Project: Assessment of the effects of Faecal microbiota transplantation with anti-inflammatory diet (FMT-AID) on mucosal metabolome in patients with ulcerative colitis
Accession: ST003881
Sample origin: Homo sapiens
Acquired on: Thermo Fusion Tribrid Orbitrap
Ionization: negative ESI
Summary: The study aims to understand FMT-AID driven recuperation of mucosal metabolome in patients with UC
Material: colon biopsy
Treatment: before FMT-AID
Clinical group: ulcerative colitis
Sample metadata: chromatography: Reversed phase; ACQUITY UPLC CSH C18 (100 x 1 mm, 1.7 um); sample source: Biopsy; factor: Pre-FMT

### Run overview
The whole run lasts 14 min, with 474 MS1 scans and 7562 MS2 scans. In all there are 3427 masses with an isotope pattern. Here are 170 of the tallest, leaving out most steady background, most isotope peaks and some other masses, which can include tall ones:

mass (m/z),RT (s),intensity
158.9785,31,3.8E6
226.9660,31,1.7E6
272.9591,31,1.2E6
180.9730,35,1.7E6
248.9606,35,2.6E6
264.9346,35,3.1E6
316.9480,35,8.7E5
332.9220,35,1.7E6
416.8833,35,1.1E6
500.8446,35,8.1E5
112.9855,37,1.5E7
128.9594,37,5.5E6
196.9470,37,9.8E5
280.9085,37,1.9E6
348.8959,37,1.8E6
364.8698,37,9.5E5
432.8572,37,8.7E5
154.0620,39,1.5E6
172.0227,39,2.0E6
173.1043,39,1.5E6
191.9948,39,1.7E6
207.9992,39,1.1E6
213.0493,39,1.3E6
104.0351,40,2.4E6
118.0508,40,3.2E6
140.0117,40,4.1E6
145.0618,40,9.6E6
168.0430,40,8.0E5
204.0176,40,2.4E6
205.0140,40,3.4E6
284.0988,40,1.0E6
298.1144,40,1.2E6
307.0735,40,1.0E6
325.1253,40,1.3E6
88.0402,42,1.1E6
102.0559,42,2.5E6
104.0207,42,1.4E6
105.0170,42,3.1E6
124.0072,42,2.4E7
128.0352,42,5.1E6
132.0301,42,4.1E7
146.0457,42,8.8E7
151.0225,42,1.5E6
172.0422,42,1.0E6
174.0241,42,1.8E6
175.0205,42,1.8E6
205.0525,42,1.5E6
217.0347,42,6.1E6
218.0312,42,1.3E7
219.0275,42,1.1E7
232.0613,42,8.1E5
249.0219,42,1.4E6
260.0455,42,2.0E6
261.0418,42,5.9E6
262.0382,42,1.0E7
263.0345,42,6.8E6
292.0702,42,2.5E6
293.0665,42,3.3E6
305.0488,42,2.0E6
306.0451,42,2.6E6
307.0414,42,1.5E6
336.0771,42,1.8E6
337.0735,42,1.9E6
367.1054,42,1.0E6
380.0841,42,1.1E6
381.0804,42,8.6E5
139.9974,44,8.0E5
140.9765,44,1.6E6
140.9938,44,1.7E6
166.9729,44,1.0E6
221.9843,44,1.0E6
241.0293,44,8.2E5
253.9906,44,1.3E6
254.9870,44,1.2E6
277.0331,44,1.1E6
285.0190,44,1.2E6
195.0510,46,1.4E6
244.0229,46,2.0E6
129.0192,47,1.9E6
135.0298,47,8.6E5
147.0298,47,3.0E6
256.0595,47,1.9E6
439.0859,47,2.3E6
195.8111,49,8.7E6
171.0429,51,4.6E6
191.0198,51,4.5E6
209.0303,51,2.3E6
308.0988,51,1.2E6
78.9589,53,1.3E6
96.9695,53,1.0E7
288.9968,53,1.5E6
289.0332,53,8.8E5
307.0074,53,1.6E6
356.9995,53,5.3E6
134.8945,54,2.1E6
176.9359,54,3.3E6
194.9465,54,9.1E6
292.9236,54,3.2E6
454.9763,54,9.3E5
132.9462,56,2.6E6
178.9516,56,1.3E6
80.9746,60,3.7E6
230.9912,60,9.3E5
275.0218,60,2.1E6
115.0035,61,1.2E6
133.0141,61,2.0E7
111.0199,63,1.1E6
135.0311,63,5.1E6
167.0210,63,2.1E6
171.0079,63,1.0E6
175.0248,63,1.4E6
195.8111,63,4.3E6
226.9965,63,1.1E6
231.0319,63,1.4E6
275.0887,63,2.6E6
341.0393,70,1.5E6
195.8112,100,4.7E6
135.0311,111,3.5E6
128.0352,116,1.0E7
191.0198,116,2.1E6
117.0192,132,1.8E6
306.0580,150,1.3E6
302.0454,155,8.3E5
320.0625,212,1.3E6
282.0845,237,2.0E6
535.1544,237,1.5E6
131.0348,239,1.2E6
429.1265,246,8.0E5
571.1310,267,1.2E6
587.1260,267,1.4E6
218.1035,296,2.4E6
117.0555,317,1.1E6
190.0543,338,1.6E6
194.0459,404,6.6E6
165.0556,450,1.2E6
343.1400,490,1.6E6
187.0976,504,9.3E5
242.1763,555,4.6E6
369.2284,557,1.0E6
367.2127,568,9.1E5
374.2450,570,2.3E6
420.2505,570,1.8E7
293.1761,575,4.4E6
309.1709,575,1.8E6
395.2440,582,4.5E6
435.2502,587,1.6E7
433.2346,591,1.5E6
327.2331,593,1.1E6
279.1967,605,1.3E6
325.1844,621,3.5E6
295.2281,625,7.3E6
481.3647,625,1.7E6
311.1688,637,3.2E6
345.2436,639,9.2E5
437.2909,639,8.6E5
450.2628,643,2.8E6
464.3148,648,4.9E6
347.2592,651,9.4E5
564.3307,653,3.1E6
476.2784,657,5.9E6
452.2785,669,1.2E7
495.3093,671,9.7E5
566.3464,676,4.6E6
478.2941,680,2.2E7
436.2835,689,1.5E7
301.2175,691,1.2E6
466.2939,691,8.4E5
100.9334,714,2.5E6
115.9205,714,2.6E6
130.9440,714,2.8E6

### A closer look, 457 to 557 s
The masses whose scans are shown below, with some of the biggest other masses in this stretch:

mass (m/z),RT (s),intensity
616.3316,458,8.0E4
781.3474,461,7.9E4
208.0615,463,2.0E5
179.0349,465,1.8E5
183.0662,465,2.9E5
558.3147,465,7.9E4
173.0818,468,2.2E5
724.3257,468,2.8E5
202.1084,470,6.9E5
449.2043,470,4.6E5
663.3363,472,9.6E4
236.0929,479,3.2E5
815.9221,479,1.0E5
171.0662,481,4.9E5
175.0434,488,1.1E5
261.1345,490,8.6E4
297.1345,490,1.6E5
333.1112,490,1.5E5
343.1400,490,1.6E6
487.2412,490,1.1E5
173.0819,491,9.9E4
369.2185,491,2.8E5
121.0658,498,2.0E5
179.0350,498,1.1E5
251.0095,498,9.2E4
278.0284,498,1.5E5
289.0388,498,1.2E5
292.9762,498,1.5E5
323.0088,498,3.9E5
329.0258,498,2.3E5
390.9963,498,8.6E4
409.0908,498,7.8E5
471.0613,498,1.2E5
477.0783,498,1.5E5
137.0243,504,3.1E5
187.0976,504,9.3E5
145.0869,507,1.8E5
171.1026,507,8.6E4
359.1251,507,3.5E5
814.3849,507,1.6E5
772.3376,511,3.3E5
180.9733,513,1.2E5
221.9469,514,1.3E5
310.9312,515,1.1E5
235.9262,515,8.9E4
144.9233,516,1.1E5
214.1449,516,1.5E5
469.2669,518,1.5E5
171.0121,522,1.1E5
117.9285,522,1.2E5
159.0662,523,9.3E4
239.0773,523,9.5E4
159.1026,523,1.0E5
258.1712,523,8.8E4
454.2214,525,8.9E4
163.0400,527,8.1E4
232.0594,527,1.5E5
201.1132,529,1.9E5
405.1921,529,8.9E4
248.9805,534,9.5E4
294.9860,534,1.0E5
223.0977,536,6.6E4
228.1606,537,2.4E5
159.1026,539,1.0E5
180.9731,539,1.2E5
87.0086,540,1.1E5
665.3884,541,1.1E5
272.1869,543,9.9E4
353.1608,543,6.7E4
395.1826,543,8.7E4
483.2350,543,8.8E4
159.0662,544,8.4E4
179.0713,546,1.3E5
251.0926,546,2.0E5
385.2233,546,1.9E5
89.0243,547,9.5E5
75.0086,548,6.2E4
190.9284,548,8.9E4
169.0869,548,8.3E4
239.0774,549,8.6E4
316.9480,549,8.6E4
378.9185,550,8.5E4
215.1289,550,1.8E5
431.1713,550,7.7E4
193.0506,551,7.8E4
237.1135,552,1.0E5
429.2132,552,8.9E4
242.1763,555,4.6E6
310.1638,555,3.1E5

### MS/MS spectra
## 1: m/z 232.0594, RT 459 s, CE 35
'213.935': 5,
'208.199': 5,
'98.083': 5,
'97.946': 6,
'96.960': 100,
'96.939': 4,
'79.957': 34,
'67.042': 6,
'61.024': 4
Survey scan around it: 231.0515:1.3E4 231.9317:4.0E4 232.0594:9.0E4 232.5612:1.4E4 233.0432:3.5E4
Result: Likely inorganic or metal-containing ion. Confidence 0.80.

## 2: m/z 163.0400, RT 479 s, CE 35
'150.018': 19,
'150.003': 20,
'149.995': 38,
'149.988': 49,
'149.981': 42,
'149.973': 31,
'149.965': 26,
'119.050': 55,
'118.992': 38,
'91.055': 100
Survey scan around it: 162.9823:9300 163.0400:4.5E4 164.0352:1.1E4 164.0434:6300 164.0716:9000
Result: Fragment formulas: 119.050 C8H7O-, 91.055 C7H7-. [M-H]- of C9H8O3; best candidate, uncertain: Phenylpyruvic acid, O=C(O)C(=O)Cc1ccccc1. Much of the strong signal is not assigned to this ion.

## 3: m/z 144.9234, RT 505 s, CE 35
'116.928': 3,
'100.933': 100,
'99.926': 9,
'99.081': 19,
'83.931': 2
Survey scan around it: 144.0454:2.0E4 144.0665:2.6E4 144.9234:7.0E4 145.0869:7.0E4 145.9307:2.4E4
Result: Likely inorganic or metal-containing ion. Confidence 0.80. The spectrum may be mixed.

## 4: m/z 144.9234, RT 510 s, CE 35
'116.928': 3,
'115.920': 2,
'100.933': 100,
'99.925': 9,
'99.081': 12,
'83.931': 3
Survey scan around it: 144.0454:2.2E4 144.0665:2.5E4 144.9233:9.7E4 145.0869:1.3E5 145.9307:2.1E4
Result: Likely inorganic or metal-containing ion. Confidence 0.80. The spectrum may be mixed.

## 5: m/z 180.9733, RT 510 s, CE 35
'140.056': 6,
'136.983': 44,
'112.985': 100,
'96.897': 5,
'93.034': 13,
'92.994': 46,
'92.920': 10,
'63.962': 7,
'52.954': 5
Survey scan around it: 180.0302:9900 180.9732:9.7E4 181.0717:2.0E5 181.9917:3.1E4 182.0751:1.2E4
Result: Likely inorganic or metal-containing ion. Confidence 0.80. The spectrum may be mixed.

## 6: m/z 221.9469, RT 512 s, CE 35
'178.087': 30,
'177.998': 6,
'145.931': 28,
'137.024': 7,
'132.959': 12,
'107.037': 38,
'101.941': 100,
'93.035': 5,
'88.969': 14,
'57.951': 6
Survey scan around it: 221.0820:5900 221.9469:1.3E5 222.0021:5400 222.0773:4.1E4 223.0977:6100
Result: Reads as iron adduct ion (FeC4H6O7-). Confidence 0.80.

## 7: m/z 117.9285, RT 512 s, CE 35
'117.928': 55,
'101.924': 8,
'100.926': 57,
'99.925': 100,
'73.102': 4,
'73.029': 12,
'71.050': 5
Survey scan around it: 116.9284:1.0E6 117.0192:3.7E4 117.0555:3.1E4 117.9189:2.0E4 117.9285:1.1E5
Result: Likely inorganic or metal-containing ion. Confidence 0.80.

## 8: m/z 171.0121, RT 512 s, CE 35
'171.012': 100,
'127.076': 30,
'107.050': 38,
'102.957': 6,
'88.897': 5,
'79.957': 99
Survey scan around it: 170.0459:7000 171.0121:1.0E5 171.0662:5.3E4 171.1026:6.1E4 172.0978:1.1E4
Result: [M-H]- of C7H8O3S, probably p-Toluenesulfonic acid, Cc1ccc(S(=O)(=O)O)cc1. Confidence 0.87. Likely class: Benzene and substituted derivatives. The spectrum may be mixed.
Possible structures for C7H8O3S [M-H]- (probability):
- p-Toluenesulfonic acid, Cc1ccc(S(=O)(=O)O)cc1 (0.87)
- 2-Methylbenzenesulfonic acid, Cc1ccccc1S(=O)(=O)O (0.05)
- something else (0.08)

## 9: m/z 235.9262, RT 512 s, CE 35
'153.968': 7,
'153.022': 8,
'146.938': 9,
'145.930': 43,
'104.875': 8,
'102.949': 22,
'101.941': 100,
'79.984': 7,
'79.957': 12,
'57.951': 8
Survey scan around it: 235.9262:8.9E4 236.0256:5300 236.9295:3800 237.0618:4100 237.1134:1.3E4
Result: Likely inorganic or metal-containing ion. Confidence 0.80.

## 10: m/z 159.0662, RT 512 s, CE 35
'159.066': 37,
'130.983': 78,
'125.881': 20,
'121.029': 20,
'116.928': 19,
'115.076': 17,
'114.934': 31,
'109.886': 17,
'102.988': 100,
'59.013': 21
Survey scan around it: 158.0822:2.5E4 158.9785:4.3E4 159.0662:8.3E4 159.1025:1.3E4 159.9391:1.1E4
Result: Best ion formula, uncertain: C7H11O4-. This scan alone may not settle the call. Much of the strong signal is not assigned to this ion.

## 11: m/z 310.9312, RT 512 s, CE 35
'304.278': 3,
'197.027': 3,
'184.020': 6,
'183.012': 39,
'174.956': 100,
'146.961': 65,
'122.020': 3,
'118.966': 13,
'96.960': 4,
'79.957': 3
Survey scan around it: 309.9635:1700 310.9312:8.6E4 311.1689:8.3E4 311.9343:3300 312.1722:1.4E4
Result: Likely inorganic or metal-containing ion. Confidence 0.80. The spectrum may be mixed.

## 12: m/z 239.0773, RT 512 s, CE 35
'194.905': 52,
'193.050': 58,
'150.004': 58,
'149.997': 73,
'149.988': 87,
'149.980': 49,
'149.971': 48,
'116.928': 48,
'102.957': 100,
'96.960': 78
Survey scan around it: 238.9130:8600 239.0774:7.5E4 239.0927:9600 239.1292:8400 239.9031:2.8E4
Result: Best ion formula, uncertain: C8H15O8-. This scan alone may not settle the call. Much of the strong signal is not assigned to this ion.

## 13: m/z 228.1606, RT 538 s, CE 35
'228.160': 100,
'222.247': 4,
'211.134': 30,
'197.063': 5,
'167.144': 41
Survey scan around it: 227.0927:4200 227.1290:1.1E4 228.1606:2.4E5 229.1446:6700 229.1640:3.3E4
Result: Ion C12H22NO3-, likely [M-H]- of C12H23NO3; structure open. Confidence 0.78.

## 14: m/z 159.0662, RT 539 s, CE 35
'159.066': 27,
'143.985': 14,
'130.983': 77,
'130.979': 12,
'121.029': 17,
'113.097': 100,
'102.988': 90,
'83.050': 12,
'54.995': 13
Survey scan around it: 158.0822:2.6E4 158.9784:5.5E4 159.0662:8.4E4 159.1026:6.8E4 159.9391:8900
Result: Best ion formula, uncertain: C7H11O4-. This scan alone may not settle the call. Much of the strong signal is not assigned to this ion. The spectrum may be mixed.

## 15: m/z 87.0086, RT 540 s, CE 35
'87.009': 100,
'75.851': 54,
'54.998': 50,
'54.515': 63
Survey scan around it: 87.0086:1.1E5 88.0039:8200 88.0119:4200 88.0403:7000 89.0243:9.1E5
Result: Composition C3H3O3-; not identified further. Possibly formed in the source. Much of the strong signal is not assigned to this ion.

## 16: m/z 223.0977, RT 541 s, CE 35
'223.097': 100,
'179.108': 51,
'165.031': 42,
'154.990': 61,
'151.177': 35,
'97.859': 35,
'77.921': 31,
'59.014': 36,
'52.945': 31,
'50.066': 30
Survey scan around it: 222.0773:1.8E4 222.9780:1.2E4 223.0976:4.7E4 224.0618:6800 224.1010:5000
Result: Fragment formulas: 179.108 C11H15O2-, 59.014 C2H3O2-. Best ion formula, uncertain: C12H15O4-. Much of the strong signal is not assigned to this ion.

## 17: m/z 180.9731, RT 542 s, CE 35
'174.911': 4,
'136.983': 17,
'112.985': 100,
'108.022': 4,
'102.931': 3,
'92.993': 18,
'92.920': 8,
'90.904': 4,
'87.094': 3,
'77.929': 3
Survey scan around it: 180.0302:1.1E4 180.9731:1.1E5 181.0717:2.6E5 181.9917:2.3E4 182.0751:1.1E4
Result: [M-H+HCOONa]- of C2HF3O2, probably Trifluoroacetic acid, O=C(O)C(F)(F)F. Confidence 0.77. Likely class: Carboxylic acids and derivatives. This ion alone may not settle the call. The spectrum may be mixed.

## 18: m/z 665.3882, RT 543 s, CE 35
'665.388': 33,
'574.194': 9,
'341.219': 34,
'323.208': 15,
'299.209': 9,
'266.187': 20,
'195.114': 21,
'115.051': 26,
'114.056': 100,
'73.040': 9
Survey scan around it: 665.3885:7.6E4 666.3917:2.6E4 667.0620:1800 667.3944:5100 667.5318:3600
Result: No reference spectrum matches. No confident formula.

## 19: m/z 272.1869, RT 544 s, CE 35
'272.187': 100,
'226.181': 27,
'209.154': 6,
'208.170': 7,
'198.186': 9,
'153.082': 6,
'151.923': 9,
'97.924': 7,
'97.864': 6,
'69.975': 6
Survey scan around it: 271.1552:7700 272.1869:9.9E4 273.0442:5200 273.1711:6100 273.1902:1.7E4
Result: Best ion formula, uncertain: C14H26NO4-. Confidence 0.78.

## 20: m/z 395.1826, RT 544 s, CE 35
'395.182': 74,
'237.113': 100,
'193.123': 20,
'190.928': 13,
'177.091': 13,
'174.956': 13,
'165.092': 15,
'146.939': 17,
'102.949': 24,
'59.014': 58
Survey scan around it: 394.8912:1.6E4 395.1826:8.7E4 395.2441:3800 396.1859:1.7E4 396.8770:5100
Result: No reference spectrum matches. Candidate ion formulas, none certain: C19H27N2O7-, score 0.78. The first would be C19H28N2O7 as [M-H]-. Under C19H27N2O7-: fragments: 237.113 C13H17O4-, 193.123 C12H17O2-, 165.092 C10H13O2-, 59.014 C2H3O2-.

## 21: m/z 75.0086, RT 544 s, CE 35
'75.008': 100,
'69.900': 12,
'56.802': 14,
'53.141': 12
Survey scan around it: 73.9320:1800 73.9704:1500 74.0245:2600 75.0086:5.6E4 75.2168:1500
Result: Composition C2H3O3-; not identified further. Possibly formed in the source.

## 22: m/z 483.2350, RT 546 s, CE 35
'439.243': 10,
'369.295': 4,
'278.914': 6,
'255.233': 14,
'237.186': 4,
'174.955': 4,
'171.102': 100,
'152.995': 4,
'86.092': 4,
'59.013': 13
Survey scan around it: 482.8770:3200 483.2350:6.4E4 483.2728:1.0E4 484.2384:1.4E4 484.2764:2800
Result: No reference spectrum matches. Candidate ion formulas, none certain: C23H35N2O9-, score 0.82. The first would be C23H36N2O9 as [M-H]-. Under C23H35N2O9-: assigned ions: 255.233 C16H31O2-, 171.102 C9H15O3-, 59.013 C2H3O2-.

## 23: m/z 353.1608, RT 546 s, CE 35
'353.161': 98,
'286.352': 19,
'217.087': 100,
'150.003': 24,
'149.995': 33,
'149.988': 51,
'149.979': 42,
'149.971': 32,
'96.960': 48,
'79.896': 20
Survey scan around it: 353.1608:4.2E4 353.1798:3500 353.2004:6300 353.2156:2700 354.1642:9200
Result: Best ion formula, uncertain: C18H25O7-. This scan alone may not settle the call.

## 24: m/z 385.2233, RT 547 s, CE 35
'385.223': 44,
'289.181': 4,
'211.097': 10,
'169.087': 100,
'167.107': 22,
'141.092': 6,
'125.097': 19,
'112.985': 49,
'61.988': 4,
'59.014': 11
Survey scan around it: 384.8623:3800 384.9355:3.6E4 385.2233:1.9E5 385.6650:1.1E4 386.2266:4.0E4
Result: Ion C20H33O7-, likely [M-H]- of C20H34O7; structure open. Confidence 0.77. Likely class: Fatty Acyls.
Possible structures for C20H34O7 [M-H]- (probability):
- CCCCCC(O)C=CC(O)C(CC=CCCCC(=O)O)C(O)CC(=O)O (0.28)
- something else (0.72)

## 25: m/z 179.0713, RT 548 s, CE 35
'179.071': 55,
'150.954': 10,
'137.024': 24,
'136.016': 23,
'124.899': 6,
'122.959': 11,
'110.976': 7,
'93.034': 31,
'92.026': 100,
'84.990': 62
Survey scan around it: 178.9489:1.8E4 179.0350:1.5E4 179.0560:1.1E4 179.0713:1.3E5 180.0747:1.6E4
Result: [M-H]- of C10H12O3; best candidate, uncertain: Propylparaben, CCCOC(=O)c1ccc(O)cc1. Confidence 0.64. Likely class: Benzene and substituted derivatives.
Possible structures for C10H12O3 [M-H]- (probability):
- Propylparaben, CCCOC(=O)c1ccc(O)cc1 (0.64)
- Isopropylparaben, CC(C)OC(=O)c1ccc(O)cc1 (0.06)
- propyl 3-hydroxybenzoate, CCCOC(=O)c1cccc(O)c1 (0.04)
- something else (0.26)

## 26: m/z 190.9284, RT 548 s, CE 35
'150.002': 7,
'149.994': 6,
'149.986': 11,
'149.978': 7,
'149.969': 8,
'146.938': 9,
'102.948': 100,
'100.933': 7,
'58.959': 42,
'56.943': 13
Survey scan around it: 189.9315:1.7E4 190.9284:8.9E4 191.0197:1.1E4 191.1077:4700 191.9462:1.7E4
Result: Likely inorganic or metal-containing ion. Confidence 0.80.

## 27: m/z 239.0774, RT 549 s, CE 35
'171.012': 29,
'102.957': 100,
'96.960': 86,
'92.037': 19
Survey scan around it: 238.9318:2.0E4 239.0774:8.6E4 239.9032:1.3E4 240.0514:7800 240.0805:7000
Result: Best ion formula, uncertain: C8H15O8-. Much of the strong signal is not assigned to this ion.

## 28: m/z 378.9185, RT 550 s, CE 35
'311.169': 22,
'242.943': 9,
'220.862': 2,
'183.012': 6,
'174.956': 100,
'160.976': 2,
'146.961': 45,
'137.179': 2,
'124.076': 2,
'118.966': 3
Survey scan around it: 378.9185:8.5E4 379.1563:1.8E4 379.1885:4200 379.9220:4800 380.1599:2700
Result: Likely inorganic or metal-containing ion. Confidence 0.80.

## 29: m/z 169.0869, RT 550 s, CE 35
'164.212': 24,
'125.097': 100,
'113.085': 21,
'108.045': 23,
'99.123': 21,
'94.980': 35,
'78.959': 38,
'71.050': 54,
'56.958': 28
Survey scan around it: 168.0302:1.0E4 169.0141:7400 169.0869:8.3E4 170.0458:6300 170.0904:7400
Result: Assigned ions: 125.097 C8H13O-, 71.050 C4H7O-. Ion C9H13O3-, likely [M-H]- of C9H14O3; structure open. Much of the strong signal is not assigned to this ion.

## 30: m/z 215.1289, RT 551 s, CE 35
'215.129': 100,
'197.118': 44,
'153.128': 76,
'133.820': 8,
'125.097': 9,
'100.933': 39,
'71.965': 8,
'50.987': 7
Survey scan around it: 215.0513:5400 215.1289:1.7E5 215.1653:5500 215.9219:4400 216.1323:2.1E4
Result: Assigned ions: 197.118 C11H17O3-, 153.128 C10H17O-, 125.097 C8H13O-. Ion C11H19O4-, likely [M-H]- of C11H20O4; structure open. Confidence 0.99. Likely class: Fatty Acyls.

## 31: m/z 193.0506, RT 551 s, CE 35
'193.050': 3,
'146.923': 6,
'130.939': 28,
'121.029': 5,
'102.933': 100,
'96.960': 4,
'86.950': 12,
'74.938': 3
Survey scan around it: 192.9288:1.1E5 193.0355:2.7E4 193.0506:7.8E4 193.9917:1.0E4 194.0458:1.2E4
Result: Best ion formula, uncertain: C10H9O4-. Much of the strong signal is not assigned to this ion. The spectrum may be mixed.

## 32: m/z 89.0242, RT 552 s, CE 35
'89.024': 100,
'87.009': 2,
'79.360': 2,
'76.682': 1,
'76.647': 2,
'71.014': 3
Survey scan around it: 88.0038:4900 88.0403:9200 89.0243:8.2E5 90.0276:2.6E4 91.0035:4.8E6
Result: Ion C3H5O3-, likely [M-H]- of C3H6O3; structure open.

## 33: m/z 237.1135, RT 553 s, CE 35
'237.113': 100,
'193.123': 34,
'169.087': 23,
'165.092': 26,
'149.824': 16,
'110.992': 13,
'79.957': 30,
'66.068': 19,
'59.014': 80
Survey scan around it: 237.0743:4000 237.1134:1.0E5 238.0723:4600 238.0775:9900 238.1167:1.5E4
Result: Assigned ions: 193.123 C12H17O2-, 169.087 C9H13O3-, 165.092 C10H13O2-, 59.014 C2H3O2-. Best ion formula, uncertain: C13H17O4-. Confidence 0.74.
Possible structures for C13H18O4 [M-H]- (probability):
- CC12CCC3C(C1)C(C(=O)O2)C(=O)OC3(C)C (0.12)
- something else (0.88)

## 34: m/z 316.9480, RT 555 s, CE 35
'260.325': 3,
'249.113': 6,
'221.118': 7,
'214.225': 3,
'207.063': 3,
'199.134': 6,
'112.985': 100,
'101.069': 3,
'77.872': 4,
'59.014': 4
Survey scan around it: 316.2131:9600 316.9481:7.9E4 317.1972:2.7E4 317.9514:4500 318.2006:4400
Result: Likely inorganic or metal-containing ion. This scan alone may not settle the call. Confidence 0.78.

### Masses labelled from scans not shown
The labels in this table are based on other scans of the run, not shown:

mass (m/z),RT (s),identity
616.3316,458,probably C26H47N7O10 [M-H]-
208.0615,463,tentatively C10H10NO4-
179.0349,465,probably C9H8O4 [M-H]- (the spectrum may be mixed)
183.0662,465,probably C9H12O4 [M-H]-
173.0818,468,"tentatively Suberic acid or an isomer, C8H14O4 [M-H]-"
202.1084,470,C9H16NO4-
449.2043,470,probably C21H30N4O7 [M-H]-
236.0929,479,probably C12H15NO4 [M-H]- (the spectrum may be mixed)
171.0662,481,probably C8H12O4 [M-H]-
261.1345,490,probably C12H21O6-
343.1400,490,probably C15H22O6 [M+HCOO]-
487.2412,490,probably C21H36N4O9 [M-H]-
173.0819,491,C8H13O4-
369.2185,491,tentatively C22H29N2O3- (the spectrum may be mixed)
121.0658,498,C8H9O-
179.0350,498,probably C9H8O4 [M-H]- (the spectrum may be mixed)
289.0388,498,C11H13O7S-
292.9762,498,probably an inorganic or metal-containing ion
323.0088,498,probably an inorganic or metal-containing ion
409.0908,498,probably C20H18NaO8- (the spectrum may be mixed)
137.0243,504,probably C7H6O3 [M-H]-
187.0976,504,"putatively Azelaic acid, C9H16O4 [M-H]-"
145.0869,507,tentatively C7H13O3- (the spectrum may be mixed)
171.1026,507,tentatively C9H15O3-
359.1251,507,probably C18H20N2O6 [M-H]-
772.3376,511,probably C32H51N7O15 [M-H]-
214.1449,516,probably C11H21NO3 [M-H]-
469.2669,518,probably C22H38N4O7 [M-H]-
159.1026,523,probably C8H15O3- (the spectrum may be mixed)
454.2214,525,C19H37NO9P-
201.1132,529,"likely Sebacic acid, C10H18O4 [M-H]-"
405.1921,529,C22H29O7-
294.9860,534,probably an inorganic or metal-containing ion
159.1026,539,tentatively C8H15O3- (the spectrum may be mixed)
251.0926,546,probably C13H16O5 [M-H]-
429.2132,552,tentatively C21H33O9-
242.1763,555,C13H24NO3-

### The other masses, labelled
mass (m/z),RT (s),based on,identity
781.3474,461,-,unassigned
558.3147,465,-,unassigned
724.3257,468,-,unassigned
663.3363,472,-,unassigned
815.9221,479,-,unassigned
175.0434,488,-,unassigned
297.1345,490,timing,probably [M-H]- of the molecule that gives 343.1400 (C15H22O6)
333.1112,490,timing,probably [M+Cl]- of the molecule that gives 343.1400 (C15H22O6)
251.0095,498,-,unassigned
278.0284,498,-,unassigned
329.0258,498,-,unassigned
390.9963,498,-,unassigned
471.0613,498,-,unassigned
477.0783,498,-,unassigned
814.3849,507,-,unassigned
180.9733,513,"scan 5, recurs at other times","probably an inorganic or metal-containing ion (perhaps background, or a peak's tail)"
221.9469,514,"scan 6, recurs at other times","probably an iron adduct ion (perhaps background, or a peak's tail)"
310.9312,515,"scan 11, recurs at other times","probably an inorganic or metal-containing ion (perhaps background, or a peak's tail)"
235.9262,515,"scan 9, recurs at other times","probably an inorganic or metal-containing ion (perhaps background, or a peak's tail)"
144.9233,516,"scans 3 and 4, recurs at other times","probably an inorganic or metal-containing ion (perhaps background, or a peak's tail)"
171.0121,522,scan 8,"likely p-Toluenesulfonic acid, C7H8O3S [M-H]- (the spectrum may be mixed), usually a lab contaminant"
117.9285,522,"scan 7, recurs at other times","probably an inorganic or metal-containing ion (perhaps background, or a peak's tail)"
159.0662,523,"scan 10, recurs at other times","tentatively C7H11O4- (the spectrum may be mixed) (perhaps background, or a peak's tail)"
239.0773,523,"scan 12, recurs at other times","tentatively C8H15O8- (the spectrum may be mixed) (perhaps background, or a peak's tail)"
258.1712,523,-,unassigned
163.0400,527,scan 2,"tentatively Phenylpyruvic acid, C9H8O3 [M-H]- (the spectrum may be mixed)"
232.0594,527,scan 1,probably an inorganic or metal-containing ion
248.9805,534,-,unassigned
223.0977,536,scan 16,tentatively C12H15O4- (the spectrum may be mixed)
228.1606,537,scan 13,probably C12H23NO3 [M-H]-
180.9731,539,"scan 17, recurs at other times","likely Trifluoroacetic acid, C2HF3O2 [M-H+HCOONa]- (the spectrum may be mixed), usually a lab contaminant (perhaps background, or a peak's tail)"
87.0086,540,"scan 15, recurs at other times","probably C3H3O3- (the spectrum may be mixed) (perhaps background, or a peak's tail)"
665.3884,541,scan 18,unassigned
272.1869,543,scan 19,tentatively C14H26NO4-
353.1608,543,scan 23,tentatively C18H25O7-
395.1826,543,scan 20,unassigned
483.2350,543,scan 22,unassigned
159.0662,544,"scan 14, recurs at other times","tentatively C7H11O4- (the spectrum may be mixed) (perhaps background, or a peak's tail)"
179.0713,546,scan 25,"tentatively Propylparaben, C10H12O3 [M-H]-"
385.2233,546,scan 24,probably C20H34O7 [M-H]-
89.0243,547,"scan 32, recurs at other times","probably C3H6O3 [M-H]- (perhaps background, or a peak's tail)"
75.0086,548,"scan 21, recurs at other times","probably C2H3O3- (perhaps background, or a peak's tail)"
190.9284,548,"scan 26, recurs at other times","probably an inorganic or metal-containing ion (perhaps background, or a peak's tail)"
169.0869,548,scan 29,probably C9H14O3 [M-H]- (the spectrum may be mixed)
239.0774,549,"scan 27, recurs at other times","tentatively C8H15O8- (the spectrum may be mixed) (perhaps background, or a peak's tail)"
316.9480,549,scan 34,probably an inorganic or metal-containing ion
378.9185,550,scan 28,probably an inorganic or metal-containing ion
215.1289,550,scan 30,probably C11H20O4 [M-H]-
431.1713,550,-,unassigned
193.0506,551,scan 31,tentatively C10H9O4- (the spectrum may be mixed)
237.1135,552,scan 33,tentatively C13H17O4-
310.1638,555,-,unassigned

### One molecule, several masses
- At 490 s, 3 masses probably come from one molecule, C15H22O6: 343.1400 [M+HCOO]-, 297.1345 [M-H]- and 333.1112 [M+Cl]-.